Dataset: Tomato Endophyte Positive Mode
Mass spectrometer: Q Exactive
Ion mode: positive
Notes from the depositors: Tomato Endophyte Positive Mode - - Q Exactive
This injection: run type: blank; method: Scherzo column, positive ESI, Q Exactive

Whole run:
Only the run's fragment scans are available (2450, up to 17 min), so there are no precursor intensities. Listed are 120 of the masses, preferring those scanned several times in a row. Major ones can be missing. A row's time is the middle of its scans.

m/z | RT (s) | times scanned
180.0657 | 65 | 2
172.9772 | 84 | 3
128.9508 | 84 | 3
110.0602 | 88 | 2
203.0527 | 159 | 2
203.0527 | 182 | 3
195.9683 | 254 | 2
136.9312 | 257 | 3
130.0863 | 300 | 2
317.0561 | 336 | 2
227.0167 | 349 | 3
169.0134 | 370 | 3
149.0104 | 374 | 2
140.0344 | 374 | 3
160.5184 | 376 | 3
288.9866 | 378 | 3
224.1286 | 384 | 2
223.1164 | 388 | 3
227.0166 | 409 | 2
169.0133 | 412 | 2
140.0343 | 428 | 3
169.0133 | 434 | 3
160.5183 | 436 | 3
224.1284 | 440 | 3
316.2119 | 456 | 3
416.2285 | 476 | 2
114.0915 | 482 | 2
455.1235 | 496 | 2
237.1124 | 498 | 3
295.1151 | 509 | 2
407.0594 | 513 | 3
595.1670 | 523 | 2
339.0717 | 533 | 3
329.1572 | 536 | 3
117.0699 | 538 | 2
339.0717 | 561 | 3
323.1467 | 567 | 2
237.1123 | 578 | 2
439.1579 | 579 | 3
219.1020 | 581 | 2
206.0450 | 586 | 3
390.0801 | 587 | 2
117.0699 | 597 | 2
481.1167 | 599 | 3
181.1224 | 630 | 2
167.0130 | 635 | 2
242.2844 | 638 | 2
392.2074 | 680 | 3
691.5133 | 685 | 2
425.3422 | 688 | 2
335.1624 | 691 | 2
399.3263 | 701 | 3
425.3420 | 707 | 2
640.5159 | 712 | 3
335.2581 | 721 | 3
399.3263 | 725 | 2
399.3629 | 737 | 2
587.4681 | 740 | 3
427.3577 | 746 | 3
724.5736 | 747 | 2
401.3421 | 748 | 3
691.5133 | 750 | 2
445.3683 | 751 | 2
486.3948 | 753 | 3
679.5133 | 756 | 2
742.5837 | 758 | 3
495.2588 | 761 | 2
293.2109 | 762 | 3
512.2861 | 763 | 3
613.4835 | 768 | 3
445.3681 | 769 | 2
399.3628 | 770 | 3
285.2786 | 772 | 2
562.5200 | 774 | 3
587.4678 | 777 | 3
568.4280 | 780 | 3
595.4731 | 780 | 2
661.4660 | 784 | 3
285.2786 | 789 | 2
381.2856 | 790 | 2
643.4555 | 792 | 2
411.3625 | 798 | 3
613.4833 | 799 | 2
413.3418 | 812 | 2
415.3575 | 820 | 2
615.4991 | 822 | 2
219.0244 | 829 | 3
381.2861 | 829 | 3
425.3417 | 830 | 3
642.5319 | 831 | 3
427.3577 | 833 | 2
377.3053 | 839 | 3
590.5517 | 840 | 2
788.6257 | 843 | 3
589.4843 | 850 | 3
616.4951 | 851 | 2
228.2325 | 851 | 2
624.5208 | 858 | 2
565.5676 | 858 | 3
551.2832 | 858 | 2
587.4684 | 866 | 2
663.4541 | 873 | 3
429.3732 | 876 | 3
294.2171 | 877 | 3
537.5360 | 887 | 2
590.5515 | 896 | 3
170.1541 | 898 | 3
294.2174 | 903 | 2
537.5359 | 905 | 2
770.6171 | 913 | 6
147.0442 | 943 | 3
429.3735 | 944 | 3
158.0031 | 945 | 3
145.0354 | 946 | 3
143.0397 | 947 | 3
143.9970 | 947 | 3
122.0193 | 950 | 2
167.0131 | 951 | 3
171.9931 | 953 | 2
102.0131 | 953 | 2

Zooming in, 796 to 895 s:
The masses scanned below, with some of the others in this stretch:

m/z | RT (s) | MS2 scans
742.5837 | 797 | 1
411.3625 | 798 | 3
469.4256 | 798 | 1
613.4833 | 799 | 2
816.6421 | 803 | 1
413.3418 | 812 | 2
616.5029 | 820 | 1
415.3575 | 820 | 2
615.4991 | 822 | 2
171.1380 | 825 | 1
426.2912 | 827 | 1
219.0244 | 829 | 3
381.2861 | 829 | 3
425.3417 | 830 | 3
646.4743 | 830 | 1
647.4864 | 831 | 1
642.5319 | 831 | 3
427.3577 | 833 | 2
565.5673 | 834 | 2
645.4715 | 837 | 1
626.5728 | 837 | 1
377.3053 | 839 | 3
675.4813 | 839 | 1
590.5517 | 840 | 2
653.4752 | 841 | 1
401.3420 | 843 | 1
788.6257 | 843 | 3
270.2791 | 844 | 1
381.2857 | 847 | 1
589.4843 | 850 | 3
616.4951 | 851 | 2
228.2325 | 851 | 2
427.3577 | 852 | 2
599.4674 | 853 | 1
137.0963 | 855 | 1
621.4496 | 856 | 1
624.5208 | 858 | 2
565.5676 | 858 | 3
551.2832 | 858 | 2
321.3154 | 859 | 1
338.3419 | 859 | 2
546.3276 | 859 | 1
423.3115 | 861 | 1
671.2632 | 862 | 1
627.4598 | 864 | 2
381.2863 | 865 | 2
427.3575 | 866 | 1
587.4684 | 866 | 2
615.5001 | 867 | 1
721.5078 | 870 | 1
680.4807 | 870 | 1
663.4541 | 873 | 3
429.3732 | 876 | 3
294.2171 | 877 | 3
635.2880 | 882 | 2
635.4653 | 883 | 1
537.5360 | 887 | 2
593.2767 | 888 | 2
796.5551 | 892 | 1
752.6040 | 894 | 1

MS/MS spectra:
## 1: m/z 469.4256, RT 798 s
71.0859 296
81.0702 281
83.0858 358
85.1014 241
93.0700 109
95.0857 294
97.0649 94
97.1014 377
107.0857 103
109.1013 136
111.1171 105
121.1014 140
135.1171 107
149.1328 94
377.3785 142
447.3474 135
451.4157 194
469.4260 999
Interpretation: A weak lead: MG 26:1, C29H56O4, [M+H]+. Confidence 0.51.
Annotated peaks:
  469.4260: precursor
  451.4157: C29H55O3+ (H2O lost)
  377.3785: C26H49O+ (C3H8O3 lost)
  149.1328: C11H17+
  135.1171: C10H15+
  121.1014: C9H13+
  111.1171: C8H15+
  109.1013: C8H13+
  107.0857: C8H11+
  97.1014: C7H13+
  97.0649: C6H9O+
  95.0857: C7H11+
  93.0700: C7H9+
  85.1014: C6H13+
  83.0858: C6H11+
  81.0702: C6H9+
  71.0859: C5H11+

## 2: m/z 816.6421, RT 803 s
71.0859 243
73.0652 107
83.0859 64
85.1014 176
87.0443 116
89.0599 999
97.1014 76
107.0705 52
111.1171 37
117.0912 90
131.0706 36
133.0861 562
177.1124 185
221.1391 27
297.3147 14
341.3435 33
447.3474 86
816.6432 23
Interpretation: Ion C42H90NO13+, likely [M+NH4]+ of C42H86O13; structure open. Confidence 0.95.
Annotated peaks:
  816.6432: precursor
  447.3474: C28H47O4+
  177.1124: C8H17O4+
  133.0861: C6H13O3+
  117.0912: C6H13O2+
  107.0705: C4H11O3+
  97.1014: C7H13+
  89.0599: C4H9O2+
  87.0443: C4H7O2+
  85.1014: C6H13+
  83.0859: C6H11+
  73.0652: C4H9O+
  71.0859: C5H11+
Ranked candidates for C42H86O13 [M+NH4]+:
  CCCCCCCCCCCCCCCCCCOCCOCCOCCOCCOCCOCCOCCOCCOCCOCCOCCOCCO 49%
  something else 51%

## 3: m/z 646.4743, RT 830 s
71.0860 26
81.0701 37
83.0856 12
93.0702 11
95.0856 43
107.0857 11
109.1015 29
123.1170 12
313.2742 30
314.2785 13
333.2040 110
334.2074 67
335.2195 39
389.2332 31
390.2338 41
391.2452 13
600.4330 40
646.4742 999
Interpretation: Losses from the precursor: C2H6O to 600.4330. Fragments with one fitting formula: 123.1170 C9H15+, 109.1015 C8H13+, 107.0857 C8H11+, 95.0856 C7H11+, 93.0702 C7H9+, 83.0856 C6H11+, 81.0701 C6H9+, 71.0860 C5H11+.

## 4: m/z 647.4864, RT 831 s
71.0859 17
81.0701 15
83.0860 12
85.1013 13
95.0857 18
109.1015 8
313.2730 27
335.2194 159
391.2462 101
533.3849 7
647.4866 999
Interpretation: Ion C37H68NaO7+, likely [M+Na]+ of C37H68O7; structure open. Confidence 0.79.
Annotated peaks:
  647.4866: precursor
  391.2462: C21H36NaO5+
  335.2194: C18H32NaO4+
  313.2730: C19H37O3+
  109.1015: C8H13+
  95.0857: C7H11+
  85.1013: C6H13+
  83.0860: C6H11+
  81.0701: C6H9+
  71.0859: C5H11+

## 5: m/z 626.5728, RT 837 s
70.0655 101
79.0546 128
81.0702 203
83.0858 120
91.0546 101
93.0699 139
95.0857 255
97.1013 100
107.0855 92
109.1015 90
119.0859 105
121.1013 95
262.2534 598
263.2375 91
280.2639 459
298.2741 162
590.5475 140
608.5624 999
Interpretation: The ion is C38H76NO5+. Confidence 1.00.
Annotated peaks:
  608.5624: C38H74NO4+ (H2O lost)
  298.2741: C18H36NO2+
  280.2639: C18H34NO+
  263.2375: C18H31O+
  262.2534: C18H32N+
  121.1013: C9H13+
  119.0859: C9H11+
  109.1015: C8H13+
  107.0855: C8H11+
  97.1013: C7H13+
  95.0857: C7H11+
  93.0699: C7H9+
  91.0546: C7H7+
  83.0858: C6H11+
  81.0702: C6H9+
  79.0546: C6H7+
  70.0655: C4H8N+

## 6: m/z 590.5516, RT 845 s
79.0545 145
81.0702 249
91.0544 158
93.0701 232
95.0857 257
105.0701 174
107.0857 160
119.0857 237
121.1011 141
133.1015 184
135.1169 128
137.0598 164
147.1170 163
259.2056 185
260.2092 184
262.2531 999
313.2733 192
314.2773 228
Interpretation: A weak lead: Cer 38:3;O2, C38H71NO3, [M+H]+. Confidence 0.57.
Annotated peaks:
  313.2733: C19H37O3+
  262.2531: C18H32N+
  259.2056: C18H27O+
  147.1170: C11H15+
  137.0598: C8H9O2+
  135.1169: C10H15+
  133.1015: C10H13+
  121.1011: C9H13+
  119.0857: C9H11+
  107.0857: C8H11+
  105.0701: C8H9+
  95.0857: C7H11+
  93.0701: C7H9+
  91.0544: C7H7+
  81.0702: C6H9+
  79.0545: C6H7+

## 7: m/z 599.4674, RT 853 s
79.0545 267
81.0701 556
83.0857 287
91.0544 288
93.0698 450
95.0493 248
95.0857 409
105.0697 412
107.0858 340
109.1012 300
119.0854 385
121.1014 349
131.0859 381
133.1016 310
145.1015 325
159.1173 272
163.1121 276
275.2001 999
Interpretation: Level 4: C38H62O5 | [M+H]+.
Annotated peaks:
  275.2001: C18H27O2+
  163.1121: C11H15O+
  159.1173: C12H15+
  145.1015: C11H13+
  133.1016: C10H13+
  131.0859: C10H11+
  121.1014: C9H13+
  119.0854: C9H11+
  109.1012: C8H13+
  107.0858: C8H11+
  105.0697: C8H9+
  95.0857: C7H11+
  95.0493: C6H7O+
  93.0698: C7H9+
  91.0544: C7H7+
  83.0857: C6H11+
  81.0701: C6H9+
  79.0545: C6H7+

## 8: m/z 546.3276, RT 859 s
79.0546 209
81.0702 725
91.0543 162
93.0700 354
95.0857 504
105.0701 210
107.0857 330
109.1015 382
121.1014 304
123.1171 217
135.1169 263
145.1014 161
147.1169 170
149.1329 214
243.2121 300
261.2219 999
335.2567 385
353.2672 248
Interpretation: Ion C27H48NO10+, likely [M+NH4]+ of C27H44O10; structure open. Confidence 0.94.
Annotated peaks:
  261.2219: C18H29O+
  243.2121: C18H27+
  149.1329: C11H17+
  147.1169: C11H15+
  145.1014: C11H13+
  135.1169: C10H15+
  123.1171: C9H15+
  121.1014: C9H13+
  109.1015: C8H13+
  107.0857: C8H11+
  105.0701: C8H9+
  95.0857: C7H11+
  93.0700: C7H9+
  91.0543: C7H7+
  81.0702: C6H9+
  79.0546: C6H7+

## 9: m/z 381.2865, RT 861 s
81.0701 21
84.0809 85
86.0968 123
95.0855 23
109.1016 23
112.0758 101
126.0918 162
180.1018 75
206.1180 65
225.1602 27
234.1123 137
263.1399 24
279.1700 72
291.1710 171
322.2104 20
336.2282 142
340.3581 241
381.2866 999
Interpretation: Tentative composition C20H37N4O3+. A better scan would help confirm this. Confidence 0.69.
Annotated peaks:
  381.2866: precursor
  336.2282: C18H30N3O3+ (C2H7N lost)
  279.1700: C15H23N2O3+ (C5H14N2 lost)
  225.1602: C12H21N2O2+ (C8H16N2O lost)
  206.1180: C12H16NO2+ (C8H21N3O lost)
  180.1018: C10H14NO2+
  126.0918: C7H12NO+
  112.0758: C6H10NO+
  109.1016: C8H13+
  95.0855: C7H11+
  86.0968: C5H12N+
  84.0809: C5H10N+
  81.0701: C6H9+
Ranked candidates for C20H36N4O3 [M+H]+:
  CCCCN1C(=O)C(CC(=O)NCCCN(C)C)CC(C(=O)N(C)C)=C1C 37%
  something else 63%

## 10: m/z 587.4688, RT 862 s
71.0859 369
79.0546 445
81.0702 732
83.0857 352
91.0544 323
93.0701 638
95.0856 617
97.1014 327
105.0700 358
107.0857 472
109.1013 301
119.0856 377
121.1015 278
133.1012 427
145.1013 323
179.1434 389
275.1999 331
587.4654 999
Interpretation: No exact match. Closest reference: DG 36:6 ([M+H]+ 613.4827), shifted by -26.0157 (-C2H2). Ion C37H63O5+, neutral C37H62O5. Treat the relationship as a lead only.
Annotated peaks:
  587.4654: precursor
  179.1434: C12H19O+
  145.1013: C11H13+
  133.1012: C10H13+
  121.1015: C9H13+
  119.0856: C9H11+
  109.1013: C8H13+
  107.0857: C8H11+
  105.0700: C8H9+
  97.1014: C7H13+
  95.0856: C7H11+
  93.0701: C7H9+
  91.0544: C7H7+
  83.0857: C6H11+
  81.0702: C6H9+
  79.0546: C6H7+
  71.0859: C5H11+

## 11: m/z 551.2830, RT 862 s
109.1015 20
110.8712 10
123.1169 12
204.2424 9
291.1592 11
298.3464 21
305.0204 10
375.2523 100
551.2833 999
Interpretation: Elutes with scan 8, and the two masses fit one molecule, C27H44O10, as [M+NH4]+ there and [M+Na]+ here. That would make the ion C27H44NaO10+.
Annotated peaks:
  551.2833: precursor
  291.1592: C17H23O4+
  123.1169: C9H15+
  109.1015: C8H13+

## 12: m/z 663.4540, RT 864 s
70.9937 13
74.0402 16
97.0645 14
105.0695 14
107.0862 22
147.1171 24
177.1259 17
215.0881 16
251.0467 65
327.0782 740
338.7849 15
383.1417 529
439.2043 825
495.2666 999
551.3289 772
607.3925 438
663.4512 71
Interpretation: Formula candidates: C42H64O4P+, score 0.59. Top candidate: [M+H]+ of C42H63O4P. If C42H64O4P+: assigned ions: 607.3925 C38H56O4P+, 551.3289 C34H48O4P+, 495.2666 C30H40O4P+, 439.2043 C26H32O4P+, 383.1417 C22H24O4P+, 327.0782 C18H16O4P+, 251.0467 C12H12O4P+. Losses from the precursor: C4H8 to 607.3925.

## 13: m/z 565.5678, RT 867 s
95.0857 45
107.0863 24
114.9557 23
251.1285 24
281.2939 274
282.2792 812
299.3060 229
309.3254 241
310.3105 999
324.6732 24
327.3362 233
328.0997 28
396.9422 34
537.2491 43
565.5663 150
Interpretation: Likely N-[2-(hexadecanoylamino)ethyl]octadecanamide, CCCCCCCCCCCCCCCCCC(=O)NCCNC(=O)CCCCCCCCCCCCCCC or a close isomer (C36H72N2O2, [M+H]+). Confidence 0.73.
Annotated peaks:
  565.5663: precursor
  327.3362: C20H43N2O+
  310.3105: C20H40NO+
  299.3060: C18H39N2O+
  282.2792: C18H36NO+
  95.0857: C7H11+

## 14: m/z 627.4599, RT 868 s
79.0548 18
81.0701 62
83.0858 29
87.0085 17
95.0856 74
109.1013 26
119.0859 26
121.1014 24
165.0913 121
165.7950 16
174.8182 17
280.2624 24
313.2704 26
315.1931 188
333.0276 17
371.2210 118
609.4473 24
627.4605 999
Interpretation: Tentative composition C37H64NaO6+.
Annotated peaks:
  627.4605: precursor
  609.4473: C37H62NaO5+ (H2O lost)
  371.2210: C21H32NaO4+
  315.1931: C18H28NaO3+
  165.0913: C10H13O2+
  121.1014: C9H13+
  119.0859: C9H11+
  109.1013: C8H13+
  95.0856: C7H11+
  87.0085: C3H3O3+
  83.0858: C6H11+
  81.0701: C6H9+
  79.0548: C6H7+

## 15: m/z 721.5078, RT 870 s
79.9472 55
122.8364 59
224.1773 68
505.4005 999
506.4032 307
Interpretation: Tentative composition C44H70N2O4P+. This ion alone may not settle the call.

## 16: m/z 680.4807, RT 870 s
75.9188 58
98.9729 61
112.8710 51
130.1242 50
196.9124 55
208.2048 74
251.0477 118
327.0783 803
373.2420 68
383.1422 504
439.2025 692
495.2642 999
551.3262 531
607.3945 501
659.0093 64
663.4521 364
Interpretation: The ion is C42H67NO4P+. Confidence 0.94. Likely class: Organic phosphoric acids and derivatives.
Annotated peaks:
  663.4521: C42H64O4P+ (NH3 lost)
  607.3945: C38H56O4P+ (C4H11N lost)
  439.2025: C26H32O4P+
  383.1422: C22H24O4P+
  327.0783: C18H16O4P+
  251.0477: C12H12O4P+

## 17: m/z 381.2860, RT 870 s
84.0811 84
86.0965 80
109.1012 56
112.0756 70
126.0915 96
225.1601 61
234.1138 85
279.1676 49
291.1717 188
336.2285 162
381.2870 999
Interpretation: Tentative composition C20H37N4O3+. A better scan would help confirm this. Confidence 0.79.
Annotated peaks:
  381.2870: precursor
  336.2285: C18H30N3O3+ (C2H7N lost)
  225.1601: C12H21N2O2+ (C8H16N2O lost)
  126.0915: C7H12NO+
  112.0756: C6H10NO+
  109.1012: C8H13+
  86.0965: C5H12N+
  84.0811: C5H10N+

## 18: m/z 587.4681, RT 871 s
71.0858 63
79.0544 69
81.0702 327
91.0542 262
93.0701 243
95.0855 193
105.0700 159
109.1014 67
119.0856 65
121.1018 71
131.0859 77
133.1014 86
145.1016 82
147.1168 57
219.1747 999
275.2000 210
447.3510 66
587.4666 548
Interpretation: Formula candidates: C37H63O5+, score 0.61. If C37H63O5+: fragments: 275.2000 C18H27O2+, 219.1747 C15H23O+, 147.1168 C11H15+, 145.1016 C11H13+, 133.1014 C10H13+, 131.0859 C10H11+, 121.1018 C9H13+, 119.0856 C9H11+, 109.1014 C8H13+, 105.0700 C8H9+, 95.0855 C7H11+, 93.0701 C7H9+, 91.0542 C7H7+, 81.0702 C6H9+, 79.0544 C6H7+, 71.0858 C5H11+.

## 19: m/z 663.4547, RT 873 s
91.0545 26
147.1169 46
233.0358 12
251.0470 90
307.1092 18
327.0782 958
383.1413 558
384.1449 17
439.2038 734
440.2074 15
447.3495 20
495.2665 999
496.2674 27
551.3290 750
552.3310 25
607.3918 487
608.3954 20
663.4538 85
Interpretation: Formula candidates: C42H64O4P+, score 0.38. Losses from the precursor: C4H8 to 607.3918.

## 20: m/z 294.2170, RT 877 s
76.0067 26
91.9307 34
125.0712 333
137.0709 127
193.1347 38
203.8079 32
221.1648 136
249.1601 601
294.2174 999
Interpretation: Formula candidates: C16H28N3O2+, score 0.62. If C16H28N3O2+: peaks explained: 249.1601 C14H21N2O2+, 221.1648 C13H21N2O+, 193.1347 C11H17N2O+, 137.0709 C7H9N2O+, 125.0712 C6H9N2O+. Losses from the precursor: C2H7N to 249.1601.

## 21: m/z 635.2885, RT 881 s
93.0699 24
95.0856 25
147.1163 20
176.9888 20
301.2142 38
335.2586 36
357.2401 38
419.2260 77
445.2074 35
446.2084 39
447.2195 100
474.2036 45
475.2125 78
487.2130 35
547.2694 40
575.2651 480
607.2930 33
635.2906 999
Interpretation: Tentative composition C37H39N4O6+. A better scan would help confirm this. Confidence 0.66.
Annotated peaks:
  635.2906: precursor
  607.2930: C36H39N4O5+ (CO lost)
  575.2651: C35H35N4O4+ (C2H4O2 lost)
  547.2694: C34H35N4O3+ (C3H4O3 lost)
  474.2036: C27H28N3O5+ (C10H11NO lost)
  447.2195: C29H27N4O+ (C8H12O5 lost)
  446.2084: C26H28N3O4+ (C11H11NO2 lost)
  445.2074: C22H29N4O6+ (C15H10 lost)
  419.2260: C30H29NO+•
  147.1163: C11H15+
  95.0856: C7H11+
  93.0699: C7H9+
Ranked candidates for C37H38N4O6 [M+H]+:
  C=Cc1c(C)c2cc3[nH]c(cc4nc(c(CC(=O)OC)c5nc(cc1[nH]2)C(C)=C5C(=O)OC)C(CCC(=O)OC)=C4C)c(C)c3C=C 26%
  something else 74%

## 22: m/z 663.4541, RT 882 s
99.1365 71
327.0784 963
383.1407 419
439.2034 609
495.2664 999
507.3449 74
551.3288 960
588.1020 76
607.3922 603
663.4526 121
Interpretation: Formula candidates: C42H64O4P+, score 0.42. Losses from the precursor: C4H8 to 607.3922.

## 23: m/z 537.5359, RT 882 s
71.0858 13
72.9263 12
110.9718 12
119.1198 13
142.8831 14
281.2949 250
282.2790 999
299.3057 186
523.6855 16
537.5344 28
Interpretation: Likely N-[2-(hexadecanoylamino)ethyl]hexadecanamide, CCCCCCCCCCCCCCCC(=O)NCCNC(=O)CCCCCCCCCCCCCCC or a close isomer (C34H68N2O2, [M+H]+). Confidence 0.73.
Annotated peaks:
  537.5344: precursor
  299.3057: C18H39N2O+
  282.2790: C18H36NO+
  281.2949: C18H37N2+

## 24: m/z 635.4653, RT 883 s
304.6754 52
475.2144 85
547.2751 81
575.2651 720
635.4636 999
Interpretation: Tentative composition C39H64NaO5+. This ion alone may not settle the call.

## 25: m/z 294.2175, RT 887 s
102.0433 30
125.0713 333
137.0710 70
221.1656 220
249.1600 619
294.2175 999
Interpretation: Formula candidates: C16H28N3O2+, score 0.85. Top candidate: [M+H]+ of C16H27N3O2. If C16H28N3O2+: fragment formulas: 249.1600 C14H21N2O2+, 221.1656 C13H21N2O+, 137.0710 C7H9N2O+, 125.0713 C6H9N2O+. Losses from the precursor: C2H7N to 249.1600.

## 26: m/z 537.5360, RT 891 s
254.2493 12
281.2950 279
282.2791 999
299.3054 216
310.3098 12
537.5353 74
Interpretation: Likely N-[2-(hexadecanoylamino)ethyl]hexadecanamide, CCCCCCCCCCCCCCCC(=O)NCCNC(=O)CCCCCCCCCCCCCCC or a close isomer (C34H68N2O2, [M+H]+). Confidence 0.73. Likely class: Fatty Acyls.
Annotated peaks:
  537.5353: precursor
  299.3054: C18H39N2O+
  282.2791: C18H36NO+
  281.2950: C18H37N2+

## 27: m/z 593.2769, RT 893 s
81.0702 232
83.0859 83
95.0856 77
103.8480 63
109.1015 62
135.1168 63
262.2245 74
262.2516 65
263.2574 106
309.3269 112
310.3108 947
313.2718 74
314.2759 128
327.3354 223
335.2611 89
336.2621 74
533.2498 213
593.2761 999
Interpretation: Fragments with one fitting formula: 135.1168 C10H15+, 109.1015 C8H13+, 95.0856 C7H11+, 83.0859 C6H11+, 81.0702 C6H9+.

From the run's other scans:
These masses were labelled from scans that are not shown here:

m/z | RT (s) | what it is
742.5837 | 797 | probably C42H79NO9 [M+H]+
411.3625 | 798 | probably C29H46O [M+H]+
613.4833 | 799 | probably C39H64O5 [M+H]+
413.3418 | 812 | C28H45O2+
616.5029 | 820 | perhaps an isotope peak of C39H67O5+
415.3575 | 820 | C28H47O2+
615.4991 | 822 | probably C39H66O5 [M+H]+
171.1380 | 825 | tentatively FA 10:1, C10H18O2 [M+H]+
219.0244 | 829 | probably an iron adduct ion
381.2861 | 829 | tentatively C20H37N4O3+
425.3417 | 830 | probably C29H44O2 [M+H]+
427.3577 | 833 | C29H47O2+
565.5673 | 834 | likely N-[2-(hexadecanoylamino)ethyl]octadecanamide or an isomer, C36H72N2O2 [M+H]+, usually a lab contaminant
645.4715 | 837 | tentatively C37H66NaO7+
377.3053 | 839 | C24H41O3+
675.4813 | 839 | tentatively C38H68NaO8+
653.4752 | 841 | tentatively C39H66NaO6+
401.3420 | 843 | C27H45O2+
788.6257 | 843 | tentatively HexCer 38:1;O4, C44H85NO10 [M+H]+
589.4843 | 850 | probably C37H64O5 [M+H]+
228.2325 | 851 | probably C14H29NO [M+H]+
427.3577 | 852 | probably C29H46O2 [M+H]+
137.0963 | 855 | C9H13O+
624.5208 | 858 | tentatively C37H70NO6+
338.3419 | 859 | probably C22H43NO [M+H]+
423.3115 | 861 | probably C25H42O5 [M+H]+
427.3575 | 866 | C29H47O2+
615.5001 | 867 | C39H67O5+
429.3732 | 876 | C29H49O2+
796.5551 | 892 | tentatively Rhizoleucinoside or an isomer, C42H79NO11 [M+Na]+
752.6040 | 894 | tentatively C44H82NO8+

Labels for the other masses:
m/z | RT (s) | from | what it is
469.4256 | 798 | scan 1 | tentatively MG 26:1, C29H56O4 [M+H]+
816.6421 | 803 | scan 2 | probably C42H86O13 [M+NH4]+
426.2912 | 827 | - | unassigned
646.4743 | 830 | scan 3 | unassigned
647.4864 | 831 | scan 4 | probably C37H68O7 [M+Na]+
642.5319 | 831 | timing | probably [M+NH4]+ of the molecule that gives 647.4864 (C37H68O7)
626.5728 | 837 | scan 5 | C38H76NO5+
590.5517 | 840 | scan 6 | tentatively Cer 38:3;O2, C38H71NO3 [M+H]+
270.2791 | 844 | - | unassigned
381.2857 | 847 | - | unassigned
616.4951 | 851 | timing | probably [M+NH4]+ of the molecule that gives 599.4674 (C38H62O5)
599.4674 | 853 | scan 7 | probably C38H62O5 [M+H]+
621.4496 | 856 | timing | probably [M+Na]+ of the molecule that gives 599.4674 (C38H62O5)
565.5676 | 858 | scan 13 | likely N-[2-(hexadecanoylamino)ethyl]octadecanamide or an isomer, C36H72N2O2 [M+H]+, usually a lab contaminant
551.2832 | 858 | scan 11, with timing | probably [M+Na]+ of the molecule that gives 546.3276 (C27H44O10)
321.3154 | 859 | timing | probably [M+H-NH3]+ of the molecule that gives 338.3419 (C22H43NO)
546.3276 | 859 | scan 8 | probably C27H44O10 [M+NH4]+
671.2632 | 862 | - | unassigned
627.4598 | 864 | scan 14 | tentatively C37H64NaO6+
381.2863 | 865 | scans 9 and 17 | tentatively C20H37N4O3+
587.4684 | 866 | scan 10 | probably C37H62O5 [M+H]+
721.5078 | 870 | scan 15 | tentatively C44H70N2O4P+
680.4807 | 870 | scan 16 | C42H67NO4P+
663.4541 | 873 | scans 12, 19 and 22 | unassigned
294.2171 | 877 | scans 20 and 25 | unassigned
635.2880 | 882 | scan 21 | tentatively C37H39N4O6+
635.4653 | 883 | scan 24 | tentatively C39H64NaO5+
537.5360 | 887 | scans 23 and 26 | likely N-[2-(hexadecanoylamino)ethyl]hexadecanamide or an isomer, C34H68N2O2 [M+H]+, usually a lab contaminant
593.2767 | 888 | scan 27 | unassigned

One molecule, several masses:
- At 831 s, 2 masses probably come from one molecule, C37H68O7: 647.4864 [M+Na]+ and 642.5319 [M+NH4]+.
- At 853 s, 3 masses probably come from one molecule, C38H62O5: 599.4674 [M+H]+, 621.4496 [M+Na]+ and 616.4951 [M+NH4]+.
- At 859 s, 2 masses probably come from one molecule, C22H43NO: 338.3419 [M+H]+ and 321.3154 [M+H-NH3]+.
- At 859 s, 2 masses probably come from one molecule, C27H44O10: 546.3276 [M+NH4]+ and 551.2832 [M+Na]+.